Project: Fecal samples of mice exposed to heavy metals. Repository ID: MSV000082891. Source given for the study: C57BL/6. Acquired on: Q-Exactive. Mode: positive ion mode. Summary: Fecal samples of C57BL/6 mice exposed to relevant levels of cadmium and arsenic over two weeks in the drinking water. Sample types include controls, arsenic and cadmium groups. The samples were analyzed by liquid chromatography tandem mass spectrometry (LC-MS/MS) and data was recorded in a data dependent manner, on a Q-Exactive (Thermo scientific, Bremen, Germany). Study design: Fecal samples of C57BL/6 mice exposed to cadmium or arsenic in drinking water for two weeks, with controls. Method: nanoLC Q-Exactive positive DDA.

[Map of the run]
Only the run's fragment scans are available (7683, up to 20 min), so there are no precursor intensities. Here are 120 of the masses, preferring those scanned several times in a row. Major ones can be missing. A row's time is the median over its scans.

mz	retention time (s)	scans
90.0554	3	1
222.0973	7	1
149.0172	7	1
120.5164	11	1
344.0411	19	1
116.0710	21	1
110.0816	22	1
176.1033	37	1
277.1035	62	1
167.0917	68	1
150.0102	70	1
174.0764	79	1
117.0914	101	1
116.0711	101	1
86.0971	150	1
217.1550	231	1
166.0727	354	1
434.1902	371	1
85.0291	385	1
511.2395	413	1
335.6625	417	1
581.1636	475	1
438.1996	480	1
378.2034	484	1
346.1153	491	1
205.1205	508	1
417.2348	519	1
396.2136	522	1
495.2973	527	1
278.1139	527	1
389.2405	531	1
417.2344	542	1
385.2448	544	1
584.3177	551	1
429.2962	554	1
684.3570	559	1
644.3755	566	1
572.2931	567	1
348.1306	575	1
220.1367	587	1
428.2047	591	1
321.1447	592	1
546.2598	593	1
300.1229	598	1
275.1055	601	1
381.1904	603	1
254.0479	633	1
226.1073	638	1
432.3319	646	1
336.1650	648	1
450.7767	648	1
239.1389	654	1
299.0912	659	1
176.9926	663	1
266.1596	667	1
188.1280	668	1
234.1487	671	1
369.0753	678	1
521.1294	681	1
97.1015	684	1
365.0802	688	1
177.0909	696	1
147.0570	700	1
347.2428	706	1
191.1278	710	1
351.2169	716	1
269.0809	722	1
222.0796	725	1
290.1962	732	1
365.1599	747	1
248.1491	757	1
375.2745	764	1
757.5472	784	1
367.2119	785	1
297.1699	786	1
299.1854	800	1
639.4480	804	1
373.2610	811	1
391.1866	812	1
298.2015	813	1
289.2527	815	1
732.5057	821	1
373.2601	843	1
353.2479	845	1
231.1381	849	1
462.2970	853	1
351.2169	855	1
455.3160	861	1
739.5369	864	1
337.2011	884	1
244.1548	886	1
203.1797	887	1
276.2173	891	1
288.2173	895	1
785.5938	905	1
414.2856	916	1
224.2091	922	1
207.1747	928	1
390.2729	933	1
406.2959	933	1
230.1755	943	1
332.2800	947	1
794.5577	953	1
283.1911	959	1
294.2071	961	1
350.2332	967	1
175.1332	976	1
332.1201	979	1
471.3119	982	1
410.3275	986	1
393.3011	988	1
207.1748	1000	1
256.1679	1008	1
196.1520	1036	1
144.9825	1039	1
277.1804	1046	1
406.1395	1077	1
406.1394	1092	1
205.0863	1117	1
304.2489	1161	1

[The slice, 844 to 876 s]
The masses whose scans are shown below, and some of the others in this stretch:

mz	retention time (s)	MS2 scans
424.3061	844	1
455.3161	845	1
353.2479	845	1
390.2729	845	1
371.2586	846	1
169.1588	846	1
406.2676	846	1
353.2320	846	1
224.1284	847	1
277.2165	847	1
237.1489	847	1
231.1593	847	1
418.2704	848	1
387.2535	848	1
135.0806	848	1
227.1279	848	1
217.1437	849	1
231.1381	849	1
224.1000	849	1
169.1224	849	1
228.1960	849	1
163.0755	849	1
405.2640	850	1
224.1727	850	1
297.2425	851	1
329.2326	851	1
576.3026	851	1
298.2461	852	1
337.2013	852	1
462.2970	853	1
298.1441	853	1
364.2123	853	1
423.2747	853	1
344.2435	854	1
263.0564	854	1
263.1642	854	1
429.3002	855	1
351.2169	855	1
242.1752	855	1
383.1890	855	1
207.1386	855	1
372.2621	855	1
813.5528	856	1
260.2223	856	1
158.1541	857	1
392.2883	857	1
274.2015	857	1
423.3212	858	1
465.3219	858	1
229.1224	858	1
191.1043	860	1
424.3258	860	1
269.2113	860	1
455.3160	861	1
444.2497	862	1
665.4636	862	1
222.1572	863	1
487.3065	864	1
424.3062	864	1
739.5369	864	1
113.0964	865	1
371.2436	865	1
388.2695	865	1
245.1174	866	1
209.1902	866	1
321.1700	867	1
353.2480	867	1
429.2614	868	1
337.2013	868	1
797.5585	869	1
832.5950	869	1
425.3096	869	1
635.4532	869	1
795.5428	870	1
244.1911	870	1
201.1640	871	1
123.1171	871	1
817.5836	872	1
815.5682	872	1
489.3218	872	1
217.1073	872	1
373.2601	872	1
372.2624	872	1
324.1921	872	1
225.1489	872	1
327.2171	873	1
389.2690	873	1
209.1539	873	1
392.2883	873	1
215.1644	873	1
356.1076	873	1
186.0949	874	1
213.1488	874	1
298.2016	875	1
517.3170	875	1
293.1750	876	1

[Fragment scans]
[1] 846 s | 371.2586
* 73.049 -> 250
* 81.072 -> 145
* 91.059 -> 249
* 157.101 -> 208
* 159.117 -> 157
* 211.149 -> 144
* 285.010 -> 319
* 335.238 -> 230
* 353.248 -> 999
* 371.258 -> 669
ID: Ion formula C24H35O3+; adduct and structure open. Possibly formed in the source. Confidence 1.00.
Annotated peaks: m/z 157.101 C12H13+; m/z 159.117 C12H15+; m/z 211.149 C16H19+ loss of C8H16O3; m/z 335.238 C24H31O+ loss of 2 H2O; m/z 353.248 C24H33O2+ loss of H2O; m/z 371.258 precursor

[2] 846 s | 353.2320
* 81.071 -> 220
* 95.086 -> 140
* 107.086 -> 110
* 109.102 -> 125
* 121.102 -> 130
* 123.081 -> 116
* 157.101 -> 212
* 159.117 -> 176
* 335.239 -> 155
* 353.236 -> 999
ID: Likely formula C20H32O5 ([M+H]+, ion C20H33O5+). Confidence 0.81.
Annotated peaks: m/z 81.071 C6H9+; m/z 95.086 C7H11+; m/z 107.086 C8H11+; m/z 109.102 C8H13+; m/z 121.102 C9H13+; m/z 123.081 C8H11O+; m/z 157.101 C12H13+; m/z 159.117 C12H15+ loss of C8H18O5; m/z 353.236 precursor

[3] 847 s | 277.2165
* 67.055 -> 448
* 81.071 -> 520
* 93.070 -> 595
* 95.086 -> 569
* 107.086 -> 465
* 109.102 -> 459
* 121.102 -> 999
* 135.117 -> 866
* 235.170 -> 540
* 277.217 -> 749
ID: Ion formula C18H29O2+; adduct and structure open. Confidence 1.00. Class: Fatty Acyls.
Annotated peaks: m/z 67.055 C5H7+; m/z 81.071 C6H9+ loss of C12H20O2; m/z 93.070 C7H9+ loss of C11H20O2; m/z 95.086 C7H11+ loss of C11H18O2; m/z 107.086 C8H11+ loss of C10H18O2; m/z 109.102 C8H13+ loss of C10H16O2; m/z 121.102 C9H13+ loss of C9H16O2; m/z 135.117 C10H15+ loss of C8H14O2; m/z 235.170 C15H23O2+ loss of C3H6; m/z 277.217 precursor

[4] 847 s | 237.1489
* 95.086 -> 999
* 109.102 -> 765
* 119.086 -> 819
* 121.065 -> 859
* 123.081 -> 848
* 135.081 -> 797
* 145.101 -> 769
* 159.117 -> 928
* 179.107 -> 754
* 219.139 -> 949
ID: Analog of 6-Oxocativic acid (CC1=CC(=O)C2C(C)(C)CCCC2(C)C1CCC(C)CC(=O)O); mass difference -84.0939, -C6H12. Likely C14H20O3, observed as [M+H]+. The link is tentative.
Annotated peaks: m/z 95.086 C7H11+ loss of C7H10O3; m/z 109.102 C8H13+ loss of C6H8O3; m/z 119.086 C9H11+ loss of C5H10O3; m/z 121.065 C8H9O+ loss of C6H12O2; m/z 123.081 C8H11O+ loss of C6H10O2; m/z 135.081 C9H11O+ loss of C5H10O2; m/z 145.101 C11H13+ loss of C3H8O3; m/z 159.117 C12H15+ loss of C2H6O3; m/z 179.107 C11H15O2+ loss of C3H6O; m/z 219.139 C14H19O2+ loss of H2O

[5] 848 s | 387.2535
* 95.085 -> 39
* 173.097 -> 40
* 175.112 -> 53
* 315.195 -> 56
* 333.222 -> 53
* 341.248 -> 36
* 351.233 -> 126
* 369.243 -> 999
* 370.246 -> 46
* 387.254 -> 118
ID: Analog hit: 12-Ketolithocholic acid | CC(CCC(=O)O)C1CCC2C3CCC4CC(O)CCC4(C)C3CC(=O)C12C | [M+H-H2O]+ | delta +13.9793 | +O -H2. Ion formula C24H35O4+. Treat the relationship as a lead only.
Annotated peaks: m/z 173.097 C12H13O+; m/z 175.112 C12H15O+; m/z 333.222 C24H29O+ loss of 3 H2O; m/z 341.248 C23H33O2+ loss of CH2O2; m/z 351.233 C24H31O2+ loss of 2 H2O; m/z 369.243 C24H33O3+ loss of H2O; m/z 387.254 precursor

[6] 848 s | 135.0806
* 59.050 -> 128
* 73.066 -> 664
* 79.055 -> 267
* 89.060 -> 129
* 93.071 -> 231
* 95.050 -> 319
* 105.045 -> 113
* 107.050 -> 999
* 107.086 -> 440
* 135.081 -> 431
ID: Ion formula C9H11O+; adduct and structure open. Confidence 1.00.
Annotated peaks: m/z 59.050 C3H7O+ loss of C6H4; m/z 79.055 C6H7+ loss of C3H4O; m/z 93.071 C7H9+ loss of C2H2O; m/z 95.050 C6H7O+ loss of C3H4; m/z 107.050 C7H7O+ loss of C2H4; m/z 107.086 C8H11+ loss of CO; m/z 135.081 precursor

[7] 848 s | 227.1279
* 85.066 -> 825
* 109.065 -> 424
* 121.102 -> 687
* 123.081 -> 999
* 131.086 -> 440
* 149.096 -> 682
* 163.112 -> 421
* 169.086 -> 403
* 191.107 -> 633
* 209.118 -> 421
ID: Likely formula C12H18O4 ([M+H]+, ion C12H19O4+). Confidence 0.94.
Annotated peaks: m/z 85.066 C5H9O+ loss of C7H10O3; m/z 109.065 C7H9O+ loss of C5H10O3; m/z 121.102 C9H13+ loss of C3H6O4; m/z 123.081 C8H11O+ loss of C4H8O3; m/z 131.086 C10H11+; m/z 149.096 C10H13O+ loss of C2H6O3; m/z 163.112 C11H15O+ loss of CH2O2 + H2O; m/z 169.086 C9H13O3+ loss of C3H6O; m/z 191.107 C12H15O2+ loss of 2 H2O; m/z 209.118 C12H17O3+ loss of H2O

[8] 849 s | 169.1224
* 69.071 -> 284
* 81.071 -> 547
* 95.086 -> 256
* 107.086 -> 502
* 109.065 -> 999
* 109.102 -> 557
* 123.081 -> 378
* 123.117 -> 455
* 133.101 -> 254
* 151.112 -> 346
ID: Ion formula C10H17O2+; adduct and structure open. Confidence 1.00.
Annotated peaks: m/z 69.071 C5H9+ loss of C5H8O2; m/z 81.071 C6H9+ loss of C4H8O2; m/z 95.086 C7H11+ loss of C3H6O2; m/z 107.086 C8H11+ loss of C2H6O2; m/z 109.065 C7H9O+ loss of C3H8O; m/z 109.102 C8H13+ loss of C2H4O2; m/z 123.081 C8H11O+ loss of C2H6O; m/z 123.117 C9H15+ loss of CH2O2; m/z 133.101 C10H13+ loss of 2 H2O; m/z 151.112 C10H15O+ loss of H2O

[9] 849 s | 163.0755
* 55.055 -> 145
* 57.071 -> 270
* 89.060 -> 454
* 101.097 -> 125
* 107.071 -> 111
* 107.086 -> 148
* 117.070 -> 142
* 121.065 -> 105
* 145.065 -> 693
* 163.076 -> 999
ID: Ion formula C10H11O2+; adduct and structure open. Confidence 1.00.
Annotated peaks: m/z 55.055 C4H7+ loss of C6H4O2; m/z 107.086 C8H11+ loss of C2O2; m/z 117.070 C9H9+ loss of CH2O2; m/z 121.065 C8H9O+ loss of C2H2O; m/z 145.065 C10H9O+ loss of H2O; m/z 163.076 precursor

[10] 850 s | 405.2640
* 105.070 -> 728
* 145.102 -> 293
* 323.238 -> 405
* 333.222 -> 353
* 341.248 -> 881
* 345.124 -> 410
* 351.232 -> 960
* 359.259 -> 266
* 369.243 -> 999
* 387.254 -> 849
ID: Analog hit: a known compound | CC(CCC(=O)O)C1CCC2C3C(=O)C(O)C4CC(O)CCC4(C)C3CCC12C | [M+H]+ | delta -2.0157 | -H2. So [M+H]+ of C24H36O5. The scaffold is a hypothesis.
Annotated peaks: m/z 105.070 C8H9+; m/z 145.102 C11H13+; m/z 323.238 C23H31O+; m/z 333.222 C24H29O+; m/z 341.248 C23H33O2+ loss of CH2O2 + H2O; m/z 351.232 C24H31O2+ loss of 3 H2O; m/z 369.243 C24H33O3+ loss of 2 H2O; m/z 387.254 C24H35O4+ loss of H2O

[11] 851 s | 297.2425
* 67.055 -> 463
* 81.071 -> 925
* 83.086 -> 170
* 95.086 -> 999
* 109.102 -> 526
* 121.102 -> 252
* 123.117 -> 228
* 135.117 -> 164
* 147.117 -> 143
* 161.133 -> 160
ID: C18H32O3, seen as [M+H]+: FA 18:2;O. The places of the oxygens and of any double bond are not determined.
Annotated peaks: m/z 67.055 C5H7+; m/z 81.071 C6H9+; m/z 83.086 C6H11+; m/z 95.086 C7H11+; m/z 109.102 C8H13+ loss of C10H20O3; m/z 121.102 C9H13+ loss of C9H20O3; m/z 123.117 C9H15+ loss of C9H18O3; m/z 135.117 C10H15+ loss of C8H18O3; m/z 147.117 C11H15+; m/z 161.133 C12H17+

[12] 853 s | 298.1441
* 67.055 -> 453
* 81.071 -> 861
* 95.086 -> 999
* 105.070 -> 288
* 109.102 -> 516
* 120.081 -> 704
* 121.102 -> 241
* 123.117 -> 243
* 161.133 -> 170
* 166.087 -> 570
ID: [M+H]+ of FA 9:4 amide of phenylalanine, C18H19NO3; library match, given at the level the spectrum supports. The chain is known only by its carbons and double bonds. Compound class: N-acyl amide.
Annotated peaks: m/z 67.055 C5H7+; m/z 81.071 C6H9+; m/z 95.086 C7H11+; m/z 105.070 C8H9+ loss of C10H11NO3; m/z 109.102 C8H13+ loss of C10H7NO3; m/z 120.081 C8H10N+ loss of C10H10O3; m/z 121.102 C9H13+ loss of C9H7NO3; m/z 123.117 C9H15+ loss of C9H5NO3; m/z 161.133 C12H17+ loss of C6H3NO3; m/z 166.087 C9H12NO2+ loss of C9H8O

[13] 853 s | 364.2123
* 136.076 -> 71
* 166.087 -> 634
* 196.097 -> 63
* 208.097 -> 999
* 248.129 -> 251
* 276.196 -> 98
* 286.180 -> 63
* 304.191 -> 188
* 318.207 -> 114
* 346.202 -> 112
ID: Likely formula C20H29NO5 ([M+H]+, ion C20H30NO5+). Confidence 0.90.
Annotated peaks: m/z 136.076 C8H10NO+; m/z 166.087 C9H12NO2+ loss of C11H18O3; m/z 196.097 C10H14NO3+ loss of C10H16O2; m/z 208.097 C11H14NO3+ loss of C9H16O2; m/z 248.129 C14H18NO3+ loss of C6H12O2; m/z 276.196 C17H26NO2+ loss of C3H4O3; m/z 286.180 C18H24NO2+ loss of C2H6O3; m/z 304.191 C18H26NO3+ loss of C2H4O2; m/z 318.207 C19H28NO3+ loss of CH2O2; m/z 346.202 C20H28NO4+ loss of H2O

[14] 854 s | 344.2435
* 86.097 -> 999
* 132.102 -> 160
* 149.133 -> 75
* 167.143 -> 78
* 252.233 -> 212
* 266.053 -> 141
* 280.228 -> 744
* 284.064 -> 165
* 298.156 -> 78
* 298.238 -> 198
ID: Likely formula C18H33NO5 ([M+H]+, ion C18H34NO5+). Confidence 0.96.
Annotated peaks: m/z 86.097 C5H12N+; m/z 132.102 C6H14NO2+; m/z 149.133 C11H17+ loss of C7H17NO5; m/z 167.143 C11H19O+ loss of C7H15NO4; m/z 252.233 C16H30NO+ loss of C2H4O4; m/z 280.228 C17H30NO2+ loss of CH2O2 + H2O; m/z 298.238 C17H32NO3+ loss of CH2O2
Structure candidates for C18H33NO5 [M+H]+, most likely first: CC(C)CC(NC(=O)CCCCCCCCCCC(=O)O)C(=O)O (in silico), p=8%; CCC(C)C(NC(=O)CCCCCCCCCCC(=O)O)C(=O)O (in silico), p=4%; something else, p=88%

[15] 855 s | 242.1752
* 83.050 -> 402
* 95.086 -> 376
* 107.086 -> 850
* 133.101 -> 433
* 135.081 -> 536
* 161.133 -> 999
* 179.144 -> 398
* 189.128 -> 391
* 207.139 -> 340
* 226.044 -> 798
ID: Ion formula C13H24NO3+; adduct and structure open. Possibly formed in the source. Confidence 1.00.
Annotated peaks: m/z 83.050 C5H7O+ loss of C8H17NO2; m/z 95.086 C7H11+ loss of C6H13NO3; m/z 107.086 C8H11+ loss of C5H13NO3; m/z 133.101 C10H13+; m/z 161.133 C12H17+; m/z 179.144 C12H19O+ loss of CH5NO2; m/z 189.128 C13H17O+ loss of 2 H2O + NH3; m/z 207.139 C13H19O2+ loss of H2O + NH3

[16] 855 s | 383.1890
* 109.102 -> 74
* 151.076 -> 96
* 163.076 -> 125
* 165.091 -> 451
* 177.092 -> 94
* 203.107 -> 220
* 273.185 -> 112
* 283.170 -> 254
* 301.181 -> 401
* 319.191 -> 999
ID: Candidate ion formulas, none certain: C20H31O5S+, score 0.83. If C20H31O5S+: assigned product ions: 319.191 C19H27O4+, 301.181 C19H25O3+, 283.170 C19H23O2+, 273.185 C18H25O2+, 203.107 C13H15O2+, 177.092 C11H13O2+, 165.091 C10H13O2+, 163.076 C10H11O2+, 151.076 C9H11O2+, 109.102 C8H13+.

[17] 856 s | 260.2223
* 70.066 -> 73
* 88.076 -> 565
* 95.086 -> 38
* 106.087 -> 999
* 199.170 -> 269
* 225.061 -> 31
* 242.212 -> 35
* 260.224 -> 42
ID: Likely N,N-bis(2-hydroxyethyl)decanamide, CCCCCCCCCC(=O)N(CCO)CCO (C14H29NO3, [M+H]+). Confidence 0.77. Class: Fatty Acyls.
Annotated peaks: m/z 70.066 C4H8N+ loss of C10H22O3; m/z 88.076 C4H10NO+ loss of C10H20O2; m/z 106.087 C4H12NO2+ from *N(CCO)CCO; m/z 199.170 C12H23O2+ loss of C2H7NO; m/z 260.224 precursor
Structure candidates for C14H29NO3 [M+H]+, most likely first: N,N-bis(2-hydroxyethyl)decanamide, CCCCCCCCCC(=O)N(CCO)CCO, p=77%; something else, p=23%

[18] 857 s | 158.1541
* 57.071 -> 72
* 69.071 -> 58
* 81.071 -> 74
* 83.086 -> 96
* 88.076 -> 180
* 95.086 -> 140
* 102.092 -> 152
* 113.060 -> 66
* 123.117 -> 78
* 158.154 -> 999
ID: Ion formula C9H20NO+; adduct and structure open. Confidence 0.97.
Annotated peaks: m/z 57.071 C4H9+ loss of C5H11NO; m/z 69.071 C5H9+ loss of C4H11NO; m/z 81.071 C6H9+; m/z 83.086 C6H11+ loss of C3H9NO; m/z 88.076 C4H10NO+ loss of C5H10; m/z 95.086 C7H11+; m/z 102.092 C5H12NO+ loss of C4H8; m/z 123.117 C9H15+ loss of H2O + NH3; m/z 158.154 precursor

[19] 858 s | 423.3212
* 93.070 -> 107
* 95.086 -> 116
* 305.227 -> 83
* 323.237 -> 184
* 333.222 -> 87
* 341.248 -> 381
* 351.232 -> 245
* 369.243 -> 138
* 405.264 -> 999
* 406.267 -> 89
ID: Fragments with one fitting formula: 95.086 C7H11+, 93.070 C7H9+.

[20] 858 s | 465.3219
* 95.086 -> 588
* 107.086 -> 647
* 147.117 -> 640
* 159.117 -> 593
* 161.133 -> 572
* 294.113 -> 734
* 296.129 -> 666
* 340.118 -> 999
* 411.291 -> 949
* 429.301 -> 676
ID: Likely formula C27H44O6 ([M+H]+, ion C27H45O6+). Confidence 0.80. Class: Steroids and steroid derivatives.
Annotated peaks: m/z 95.086 C7H11+; m/z 107.086 C8H11+; m/z 147.117 C11H15+; m/z 159.117 C12H15+; m/z 161.133 C12H17+; m/z 411.291 C27H39O3+ loss of 3 H2O; m/z 429.301 C27H41O4+ loss of 2 H2O

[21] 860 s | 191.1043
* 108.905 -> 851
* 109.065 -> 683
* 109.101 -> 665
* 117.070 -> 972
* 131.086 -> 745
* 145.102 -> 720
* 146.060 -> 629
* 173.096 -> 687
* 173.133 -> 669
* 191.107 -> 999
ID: Fragments with one fitting formula: 117.070 C9H9+, 109.101 C8H13+.

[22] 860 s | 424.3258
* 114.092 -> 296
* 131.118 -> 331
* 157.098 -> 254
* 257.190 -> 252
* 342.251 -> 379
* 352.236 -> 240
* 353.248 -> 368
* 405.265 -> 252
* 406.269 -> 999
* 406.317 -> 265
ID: Mass differences fit H2O to 406.317.

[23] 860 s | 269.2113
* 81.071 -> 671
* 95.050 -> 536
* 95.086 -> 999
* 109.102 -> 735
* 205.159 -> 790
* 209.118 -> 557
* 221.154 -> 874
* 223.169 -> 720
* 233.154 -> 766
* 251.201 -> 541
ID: Ion formula C16H29O3+; adduct and structure open. Confidence 0.95.
Annotated peaks: m/z 81.071 C6H9+ loss of C10H20O3; m/z 95.050 C6H7O+ loss of C10H22O2; m/z 95.086 C7H11+ loss of C9H18O3; m/z 109.102 C8H13+ loss of C8H16O3; m/z 205.159 C14H21O+; m/z 221.154 C14H21O2+; m/z 223.169 C14H23O2+ loss of C2H6O; m/z 251.201 C16H27O2+ loss of H2O

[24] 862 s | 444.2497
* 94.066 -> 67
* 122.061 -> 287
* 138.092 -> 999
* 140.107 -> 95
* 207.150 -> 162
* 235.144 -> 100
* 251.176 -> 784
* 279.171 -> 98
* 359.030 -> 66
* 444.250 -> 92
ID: Candidate ion formulas, none certain: C24H34N3O5+, score 0.42. Fragments with one fitting formula: 122.061 C7H8NO+, 94.066 C6H8N+.

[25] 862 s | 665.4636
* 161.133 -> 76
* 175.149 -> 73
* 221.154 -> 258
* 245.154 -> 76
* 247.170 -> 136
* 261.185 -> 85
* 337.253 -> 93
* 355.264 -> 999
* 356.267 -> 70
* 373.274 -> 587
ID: Ion formula probably C38H65O9+. Confidence 0.55.
Annotated peaks: m/z 161.133 C12H17+; m/z 175.149 C13H19+; m/z 221.154 C14H21O2+; m/z 245.154 C16H21O2+; m/z 247.170 C16H23O2+; m/z 261.185 C17H25O2+; m/z 337.253 C24H33O+; m/z 355.264 C24H35O2+; m/z 373.274 C24H37O3+

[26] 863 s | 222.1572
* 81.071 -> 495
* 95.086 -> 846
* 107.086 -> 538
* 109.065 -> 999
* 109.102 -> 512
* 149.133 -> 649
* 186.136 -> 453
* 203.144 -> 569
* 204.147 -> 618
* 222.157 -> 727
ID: Ion formula C14H21O2+; adduct and structure open. The selected precursor is its M+1 isotope peak. Confidence 0.98.

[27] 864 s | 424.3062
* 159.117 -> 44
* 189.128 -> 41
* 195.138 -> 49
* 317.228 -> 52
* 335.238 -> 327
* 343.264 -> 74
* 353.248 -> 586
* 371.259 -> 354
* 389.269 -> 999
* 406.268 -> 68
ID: Likely CC(CCC(=O)O)C1CCC2C3C(=O)C(O)C4CC(O)CCC4(C)C3CCC12C or a close isomer (C24H38O5, [M+NH4]+). Confidence 0.74. Class: Steroids and steroid derivatives.
Annotated peaks: m/z 159.117 C12H15+; m/z 189.128 C13H17O+; m/z 195.138 C12H19O2+; m/z 335.238 C24H31O+; m/z 343.264 C23H35O2+; m/z 353.248 C24H33O2+; m/z 371.259 C24H35O3+ loss of 2 H2O + NH3; m/z 389.269 C24H37O4+ loss of H2O + NH3
Structure candidates for C24H38O5 [M+NH4]+, most likely first: CC(CCC(=O)O)C1CCC2C3C(=O)C(O)C4CC(O)CCC4(C)C3CCC12C, p=14%; something else, p=86%

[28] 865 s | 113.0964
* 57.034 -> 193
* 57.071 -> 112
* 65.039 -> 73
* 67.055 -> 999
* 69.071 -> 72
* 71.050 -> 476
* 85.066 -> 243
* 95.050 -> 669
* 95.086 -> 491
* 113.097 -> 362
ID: Ion formula C7H13O+; adduct and structure open. Confidence 1.00.
Annotated peaks: m/z 57.034 C3H5O+ loss of C4H8; m/z 57.071 C4H9+ loss of C3H4O; m/z 65.039 C5H5+; m/z 67.055 C5H7+ loss of C2H6O; m/z 69.071 C5H9+ loss of C2H4O; m/z 71.050 C4H7O+ loss of C3H6; m/z 85.066 C5H9O+ loss of C2H4; m/z 95.086 C7H11+ loss of H2O; m/z 113.097 precursor

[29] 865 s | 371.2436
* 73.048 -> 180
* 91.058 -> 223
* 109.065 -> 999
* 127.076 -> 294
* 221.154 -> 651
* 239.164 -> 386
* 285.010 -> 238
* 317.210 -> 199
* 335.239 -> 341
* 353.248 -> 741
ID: Ion formula C20H35O6+; adduct and structure open. Another ion of the same compound would help confirm this. Confidence 0.92.
Annotated peaks: m/z 109.065 C7H9O+; m/z 127.076 C7H11O2+; m/z 221.154 C14H21O2+ loss of C6H14O4

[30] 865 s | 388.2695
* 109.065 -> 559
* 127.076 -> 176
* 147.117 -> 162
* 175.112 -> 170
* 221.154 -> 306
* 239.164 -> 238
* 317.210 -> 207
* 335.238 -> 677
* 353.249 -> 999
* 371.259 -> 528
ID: Ion formula probably C20H38NO6+.

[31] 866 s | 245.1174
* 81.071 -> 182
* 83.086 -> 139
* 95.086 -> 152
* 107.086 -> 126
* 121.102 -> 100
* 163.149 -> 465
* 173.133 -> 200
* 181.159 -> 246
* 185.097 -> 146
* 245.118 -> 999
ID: Ion formula probably C15H17O3+. Confidence 0.81.
Annotated peaks: m/z 81.071 C6H9+ loss of C9H8O3; m/z 83.086 C6H11+ loss of C9H6O3; m/z 95.086 C7H11+ loss of C8H6O3; m/z 107.086 C8H11+ loss of C7H6O3; m/z 121.102 C9H13+ loss of C6H4O3; m/z 173.133 C13H17+ loss of C2O3; m/z 185.097 C13H13O+ loss of C2H4O2; m/z 245.118 precursor

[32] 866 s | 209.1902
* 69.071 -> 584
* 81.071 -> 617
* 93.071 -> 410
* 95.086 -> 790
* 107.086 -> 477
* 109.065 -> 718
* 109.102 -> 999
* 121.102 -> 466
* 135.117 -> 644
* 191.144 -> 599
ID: Ion formula C14H25O+; adduct and structure open. Confidence 1.00.
Annotated peaks: m/z 69.071 C5H9+ loss of C9H16O; m/z 81.071 C6H9+ loss of C8H16O; m/z 93.071 C7H9+ loss of C7H16O; m/z 95.086 C7H11+ loss of C7H14O; m/z 107.086 C8H11+ loss of C6H14O; m/z 109.065 C7H9O+ loss of C7H16; m/z 109.102 C8H13+ loss of C6H12O; m/z 121.102 C9H13+ loss of C5H12O; m/z 135.117 C10H15+ loss of C4H10O

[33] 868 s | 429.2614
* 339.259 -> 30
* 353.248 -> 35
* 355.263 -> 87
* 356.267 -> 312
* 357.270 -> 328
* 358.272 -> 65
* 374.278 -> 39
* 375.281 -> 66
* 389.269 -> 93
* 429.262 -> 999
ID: Appears at about the same time as scan 27, and together they fit one molecule, C24H38O5, as [M+NH4]+ there and [M+Na]+ here. So this ion is probably C24H38NaO5+.

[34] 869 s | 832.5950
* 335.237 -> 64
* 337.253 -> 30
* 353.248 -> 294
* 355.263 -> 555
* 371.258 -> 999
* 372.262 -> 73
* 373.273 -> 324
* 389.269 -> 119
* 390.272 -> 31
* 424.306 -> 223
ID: Ion formula probably C48H82NO10+. Confidence 0.57.
Annotated peaks: m/z 335.237 C24H31O+; m/z 353.248 C24H33O2+; m/z 355.263 C24H35O2+; m/z 371.258 C24H35O3+; m/z 373.273 C24H37O3+; m/z 389.269 C24H37O4+; m/z 424.306 C24H42NO5+

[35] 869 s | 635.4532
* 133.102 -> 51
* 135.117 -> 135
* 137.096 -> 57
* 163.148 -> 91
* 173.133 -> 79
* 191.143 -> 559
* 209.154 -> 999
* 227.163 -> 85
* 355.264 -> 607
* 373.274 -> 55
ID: Ion formula probably C37H63O8+. Confidence 0.81.
Annotated peaks: m/z 133.102 C10H13+; m/z 135.117 C10H15+; m/z 137.096 C9H13O+; m/z 163.148 C12H19+; m/z 173.133 C13H17+; m/z 191.143 C13H19O+; m/z 209.154 C13H21O2+; m/z 355.264 C24H35O2+; m/z 373.274 C24H37O3+

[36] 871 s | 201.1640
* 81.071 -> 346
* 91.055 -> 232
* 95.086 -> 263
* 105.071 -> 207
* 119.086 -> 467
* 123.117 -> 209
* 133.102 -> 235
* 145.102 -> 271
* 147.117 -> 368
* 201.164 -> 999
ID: Ion formula C15H21+; adduct and structure open. Confidence 1.00.
Annotated peaks: m/z 81.071 C6H9+ loss of C9H12; m/z 91.055 C7H7+ loss of C8H14; m/z 95.086 C7H11+ loss of C8H10; m/z 105.071 C8H9+ loss of C7H12; m/z 119.086 C9H11+ loss of C6H10; m/z 123.117 C9H15+ loss of C6H6; m/z 133.102 C10H13+ loss of C5H8; m/z 145.102 C11H13+ loss of C4H8; m/z 147.117 C11H15+ loss of C4H6; m/z 201.164 precursor

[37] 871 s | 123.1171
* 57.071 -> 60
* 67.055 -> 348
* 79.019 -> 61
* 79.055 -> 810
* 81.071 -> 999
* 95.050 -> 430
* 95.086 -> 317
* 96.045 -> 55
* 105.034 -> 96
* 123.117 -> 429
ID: Ion formula C9H15+; adduct and structure open. Confidence 0.98.
Annotated peaks: m/z 57.071 C4H9+ loss of C5H6; m/z 67.055 C5H7+ loss of C4H8; m/z 79.055 C6H7+ loss of C3H8; m/z 81.071 C6H9+ loss of C3H6; m/z 95.086 C7H11+ loss of C2H4; m/z 123.117 precursor

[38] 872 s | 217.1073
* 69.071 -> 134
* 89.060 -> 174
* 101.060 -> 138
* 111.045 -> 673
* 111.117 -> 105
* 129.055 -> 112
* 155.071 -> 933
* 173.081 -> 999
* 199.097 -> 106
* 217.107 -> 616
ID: Ion formula C10H17O5+; adduct and structure open. Confidence 0.95.
Annotated peaks: m/z 69.071 C5H9+ loss of C5H8O5; m/z 89.060 C4H9O2+ loss of C6H8O3; m/z 101.060 C5H9O2+ loss of C5H8O3; m/z 111.045 C6H7O2+ loss of C4H10O3; m/z 111.117 C8H15+ loss of C2H2O5; m/z 129.055 C6H9O3+ loss of C4H8O2; m/z 155.071 C8H11O3+ loss of C2H6O2; m/z 173.081 C8H13O4+ loss of C2H4O; m/z 199.097 C10H15O4+ loss of H2O; m/z 217.107 precursor

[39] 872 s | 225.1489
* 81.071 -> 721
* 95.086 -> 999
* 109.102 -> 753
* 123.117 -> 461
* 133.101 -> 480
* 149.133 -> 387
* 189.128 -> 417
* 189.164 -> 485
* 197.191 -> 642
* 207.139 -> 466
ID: Likely formula C13H20O3 ([M+H]+, ion C13H21O3+). Confidence 0.75.
Annotated peaks: m/z 81.071 C6H9+ loss of C7H12O3; m/z 95.086 C7H11+ loss of C6H10O3; m/z 109.102 C8H13+ loss of C5H8O3; m/z 123.117 C9H15+ loss of C4H6O3; m/z 133.101 C10H13+ loss of C3H8O3; m/z 149.133 C11H17+ loss of C2H4O3; m/z 189.128 C13H17O+ loss of 2 H2O; m/z 207.139 C13H19O2+ loss of H2O

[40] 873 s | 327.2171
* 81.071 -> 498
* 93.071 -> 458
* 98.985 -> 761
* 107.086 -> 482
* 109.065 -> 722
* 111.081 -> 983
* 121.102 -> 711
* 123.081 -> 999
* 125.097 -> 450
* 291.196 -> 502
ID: Likely formula C18H30O5 ([M+H]+, ion C18H31O5+). Confidence 0.93.
Annotated peaks: m/z 81.071 C6H9+; m/z 93.071 C7H9+; m/z 107.086 C8H11+; m/z 109.065 C7H9O+; m/z 111.081 C7H11O+; m/z 121.102 C9H13+; m/z 123.081 C8H11O+; m/z 125.097 C8H13O+; m/z 291.196 C18H27O3+ loss of 2 H2O

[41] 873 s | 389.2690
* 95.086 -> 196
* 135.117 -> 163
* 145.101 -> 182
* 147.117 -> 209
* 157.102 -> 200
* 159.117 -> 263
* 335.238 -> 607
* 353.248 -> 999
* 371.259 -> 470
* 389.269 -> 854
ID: Ion formula C24H37O4+; adduct and structure open. Confidence 1.00. Class: Steroids and steroid derivatives.
Annotated peaks: m/z 95.086 C7H11+; m/z 135.117 C10H15+; m/z 145.101 C11H13+; m/z 147.117 C11H15+; m/z 157.102 C12H13+; m/z 159.117 C12H15+; m/z 335.238 C24H31O+ loss of 3 H2O; m/z 353.248 C24H33O2+ loss of 2 H2O; m/z 371.259 C24H35O3+ loss of H2O; m/z 389.269 precursor

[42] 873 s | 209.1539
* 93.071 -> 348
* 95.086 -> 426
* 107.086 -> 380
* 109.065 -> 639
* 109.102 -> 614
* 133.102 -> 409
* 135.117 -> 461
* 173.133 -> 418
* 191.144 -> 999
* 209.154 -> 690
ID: Ion formula C13H21O2+; adduct and structure open. Confidence 1.00.
Annotated peaks: m/z 93.071 C7H9+ loss of C6H12O2; m/z 95.086 C7H11+ loss of C6H10O2; m/z 107.086 C8H11+ loss of C5H10O2; m/z 109.065 C7H9O+ loss of C6H12O; m/z 109.102 C8H13+ loss of C5H8O2; m/z 133.102 C10H13+ loss of C3H8O2; m/z 135.117 C10H15+ loss of C3H6O2; m/z 173.133 C13H17+ loss of 2 H2O; m/z 191.144 C13H19O+ loss of H2O; m/z 209.154 precursor

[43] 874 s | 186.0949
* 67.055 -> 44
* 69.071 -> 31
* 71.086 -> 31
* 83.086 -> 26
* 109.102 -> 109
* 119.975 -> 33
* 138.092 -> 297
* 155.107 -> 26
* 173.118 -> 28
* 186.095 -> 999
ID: Ion formula C9H16NOS+; adduct and structure open. Confidence 0.97.
Annotated peaks: m/z 67.055 C5H7+ loss of C4H9NOS; m/z 69.071 C5H9+ loss of C4H7NOS; m/z 71.086 C5H11+ loss of C4H5NOS; m/z 83.086 C6H11+ loss of C3H5NOS; m/z 109.102 C8H13+ loss of CH3NOS; m/z 138.092 C8H12NO+ loss of CH4S; m/z 186.095 precursor

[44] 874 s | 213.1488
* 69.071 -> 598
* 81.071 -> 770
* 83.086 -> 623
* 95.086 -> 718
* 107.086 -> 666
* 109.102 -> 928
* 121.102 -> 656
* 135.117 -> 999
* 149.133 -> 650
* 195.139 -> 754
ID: Ion formula C12H21O3+; adduct and structure open. Confidence 1.00.
Annotated peaks: m/z 69.071 C5H9+ loss of C7H12O3; m/z 81.071 C6H9+ loss of C6H12O3; m/z 83.086 C6H11+ loss of C6H10O3; m/z 95.086 C7H11+ loss of C5H10O3; m/z 107.086 C8H11+ loss of C4H10O3; m/z 109.102 C8H13+ loss of C4H8O3; m/z 121.102 C9H13+ loss of C3H8O3; m/z 135.117 C10H15+ loss of C2H6O3; m/z 149.133 C11H17+ loss of CH2O2 + H2O; m/z 195.139 C12H19O2+ loss of H2O

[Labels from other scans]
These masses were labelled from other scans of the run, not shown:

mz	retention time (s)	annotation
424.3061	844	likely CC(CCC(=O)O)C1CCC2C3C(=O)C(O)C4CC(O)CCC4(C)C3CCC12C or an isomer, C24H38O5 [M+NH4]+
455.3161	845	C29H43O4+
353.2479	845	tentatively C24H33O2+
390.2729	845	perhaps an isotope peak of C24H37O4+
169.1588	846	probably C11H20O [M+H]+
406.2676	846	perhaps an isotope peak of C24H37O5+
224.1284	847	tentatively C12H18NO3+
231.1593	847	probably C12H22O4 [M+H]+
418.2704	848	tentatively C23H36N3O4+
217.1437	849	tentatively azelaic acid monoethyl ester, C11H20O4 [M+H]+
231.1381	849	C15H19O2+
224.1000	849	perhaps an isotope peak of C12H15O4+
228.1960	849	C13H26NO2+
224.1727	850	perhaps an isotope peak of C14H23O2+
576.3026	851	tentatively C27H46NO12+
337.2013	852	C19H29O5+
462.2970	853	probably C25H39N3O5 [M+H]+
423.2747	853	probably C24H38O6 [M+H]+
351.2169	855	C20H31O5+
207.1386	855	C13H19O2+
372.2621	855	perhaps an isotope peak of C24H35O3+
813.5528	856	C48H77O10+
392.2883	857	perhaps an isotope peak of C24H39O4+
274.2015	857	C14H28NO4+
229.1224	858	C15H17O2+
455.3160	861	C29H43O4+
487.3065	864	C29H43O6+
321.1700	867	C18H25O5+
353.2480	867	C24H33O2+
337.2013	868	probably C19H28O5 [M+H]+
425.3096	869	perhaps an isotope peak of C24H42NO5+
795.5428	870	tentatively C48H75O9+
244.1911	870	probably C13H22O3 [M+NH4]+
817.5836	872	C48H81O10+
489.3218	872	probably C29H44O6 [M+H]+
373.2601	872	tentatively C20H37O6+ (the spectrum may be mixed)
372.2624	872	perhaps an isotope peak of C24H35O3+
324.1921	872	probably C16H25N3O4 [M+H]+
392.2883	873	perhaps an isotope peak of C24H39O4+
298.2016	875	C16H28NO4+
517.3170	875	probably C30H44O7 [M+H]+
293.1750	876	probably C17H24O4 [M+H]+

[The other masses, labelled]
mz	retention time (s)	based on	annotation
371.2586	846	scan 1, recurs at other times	C24H35O3+ (perhaps background, or a peak's tail)
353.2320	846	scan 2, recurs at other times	probably C20H32O5 [M+H]+ (perhaps background, or a peak's tail)
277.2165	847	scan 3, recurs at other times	C18H29O2+ (perhaps background, or a peak's tail)
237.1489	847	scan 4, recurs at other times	probably C14H20O3 [M+H]+ (perhaps background, or a peak's tail)
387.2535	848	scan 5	C24H35O4+
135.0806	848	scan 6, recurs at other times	C9H11O+ (perhaps background, or a peak's tail)
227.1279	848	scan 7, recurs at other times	probably C12H18O4 [M+H]+ (perhaps background, or a peak's tail)
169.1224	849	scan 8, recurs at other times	C10H17O2+ (perhaps background, or a peak's tail)
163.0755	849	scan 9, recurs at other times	C10H11O2+ (perhaps background, or a peak's tail)
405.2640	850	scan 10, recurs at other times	probably C24H36O5 [M+H]+ (perhaps background, or a peak's tail)
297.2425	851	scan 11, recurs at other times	putatively FA 18:2;O, C18H32O3 [M+H]+ (perhaps background, or a peak's tail)
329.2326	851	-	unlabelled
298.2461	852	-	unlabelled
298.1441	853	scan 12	putatively FA 9:4 amide of phenylalanine, C18H19NO3 [M+H]+
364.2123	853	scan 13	probably C20H29NO5 [M+H]+
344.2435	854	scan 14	probably C18H33NO5 [M+H]+
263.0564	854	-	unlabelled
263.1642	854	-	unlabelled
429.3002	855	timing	probably [M+H-2H2O]+ of the molecule that gives 465.3219 (C27H44O6)
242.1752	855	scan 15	C13H24NO3+
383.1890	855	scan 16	unlabelled
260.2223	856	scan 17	likely N,N-bis(2-hydroxyethyl)decanamide, C14H29NO3 [M+H]+, usually a lab contaminant
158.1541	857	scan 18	C9H20NO+
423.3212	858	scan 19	unlabelled
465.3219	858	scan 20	probably C27H44O6 [M+H]+
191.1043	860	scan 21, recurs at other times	unlabelled (perhaps background, or a peak's tail)
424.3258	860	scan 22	unlabelled
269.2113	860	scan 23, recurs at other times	C16H29O3+ (perhaps background, or a peak's tail)
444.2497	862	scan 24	unlabelled
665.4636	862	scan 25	tentatively C38H65O9+
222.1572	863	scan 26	perhaps an isotope peak of C14H21O2+
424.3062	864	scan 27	likely CC(CCC(=O)O)C1CCC2C3C(=O)C(O)C4CC(O)CCC4(C)C3CCC12C or an isomer, C24H38O5 [M+NH4]+
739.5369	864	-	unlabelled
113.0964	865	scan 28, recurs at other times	C7H13O+ (perhaps background, or a peak's tail)
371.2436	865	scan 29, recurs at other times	probably C20H35O6+ (perhaps background, or a peak's tail)
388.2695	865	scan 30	tentatively C20H38NO6+
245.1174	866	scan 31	tentatively C15H17O3+
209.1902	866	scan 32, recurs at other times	C14H25O+ (perhaps background, or a peak's tail)
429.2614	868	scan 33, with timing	probably [M+Na]+ of the molecule that gives 424.3062 (C24H38O5)
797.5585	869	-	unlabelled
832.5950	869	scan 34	tentatively C48H82NO10+
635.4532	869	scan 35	tentatively C37H63O8+
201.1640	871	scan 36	C15H21+
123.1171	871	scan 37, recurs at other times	C9H15+ (perhaps background, or a peak's tail)
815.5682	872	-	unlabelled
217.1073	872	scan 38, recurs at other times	C10H17O5+ (perhaps background, or a peak's tail)
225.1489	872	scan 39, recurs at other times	probably C13H20O3 [M+H]+ (perhaps background, or a peak's tail)
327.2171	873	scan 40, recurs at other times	probably C18H30O5 [M+H]+ (perhaps background, or a peak's tail)
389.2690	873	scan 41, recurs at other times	C24H37O4+ (perhaps background, or a peak's tail)
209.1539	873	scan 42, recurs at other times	C13H21O2+ (perhaps background, or a peak's tail)
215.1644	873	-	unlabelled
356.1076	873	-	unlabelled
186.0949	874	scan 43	C9H16NOS+
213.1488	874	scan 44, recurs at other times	C12H21O3+ (perhaps background, or a peak's tail)

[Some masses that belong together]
- At 858 s, 2 masses probably come from one molecule, C27H44O6: 465.3219 [M+H]+ and 429.3002 [M+H-2H2O]+.
- At 864 s, 2 masses probably come from one molecule, likely CC(CCC(=O)O)C1CCC2C3C(=O)C(O)C4CC(O)CCC4(C)C3CCC12C or an isomer (C24H38O5): 424.3062 [M+NH4]+ and 429.2614 [M+Na]+.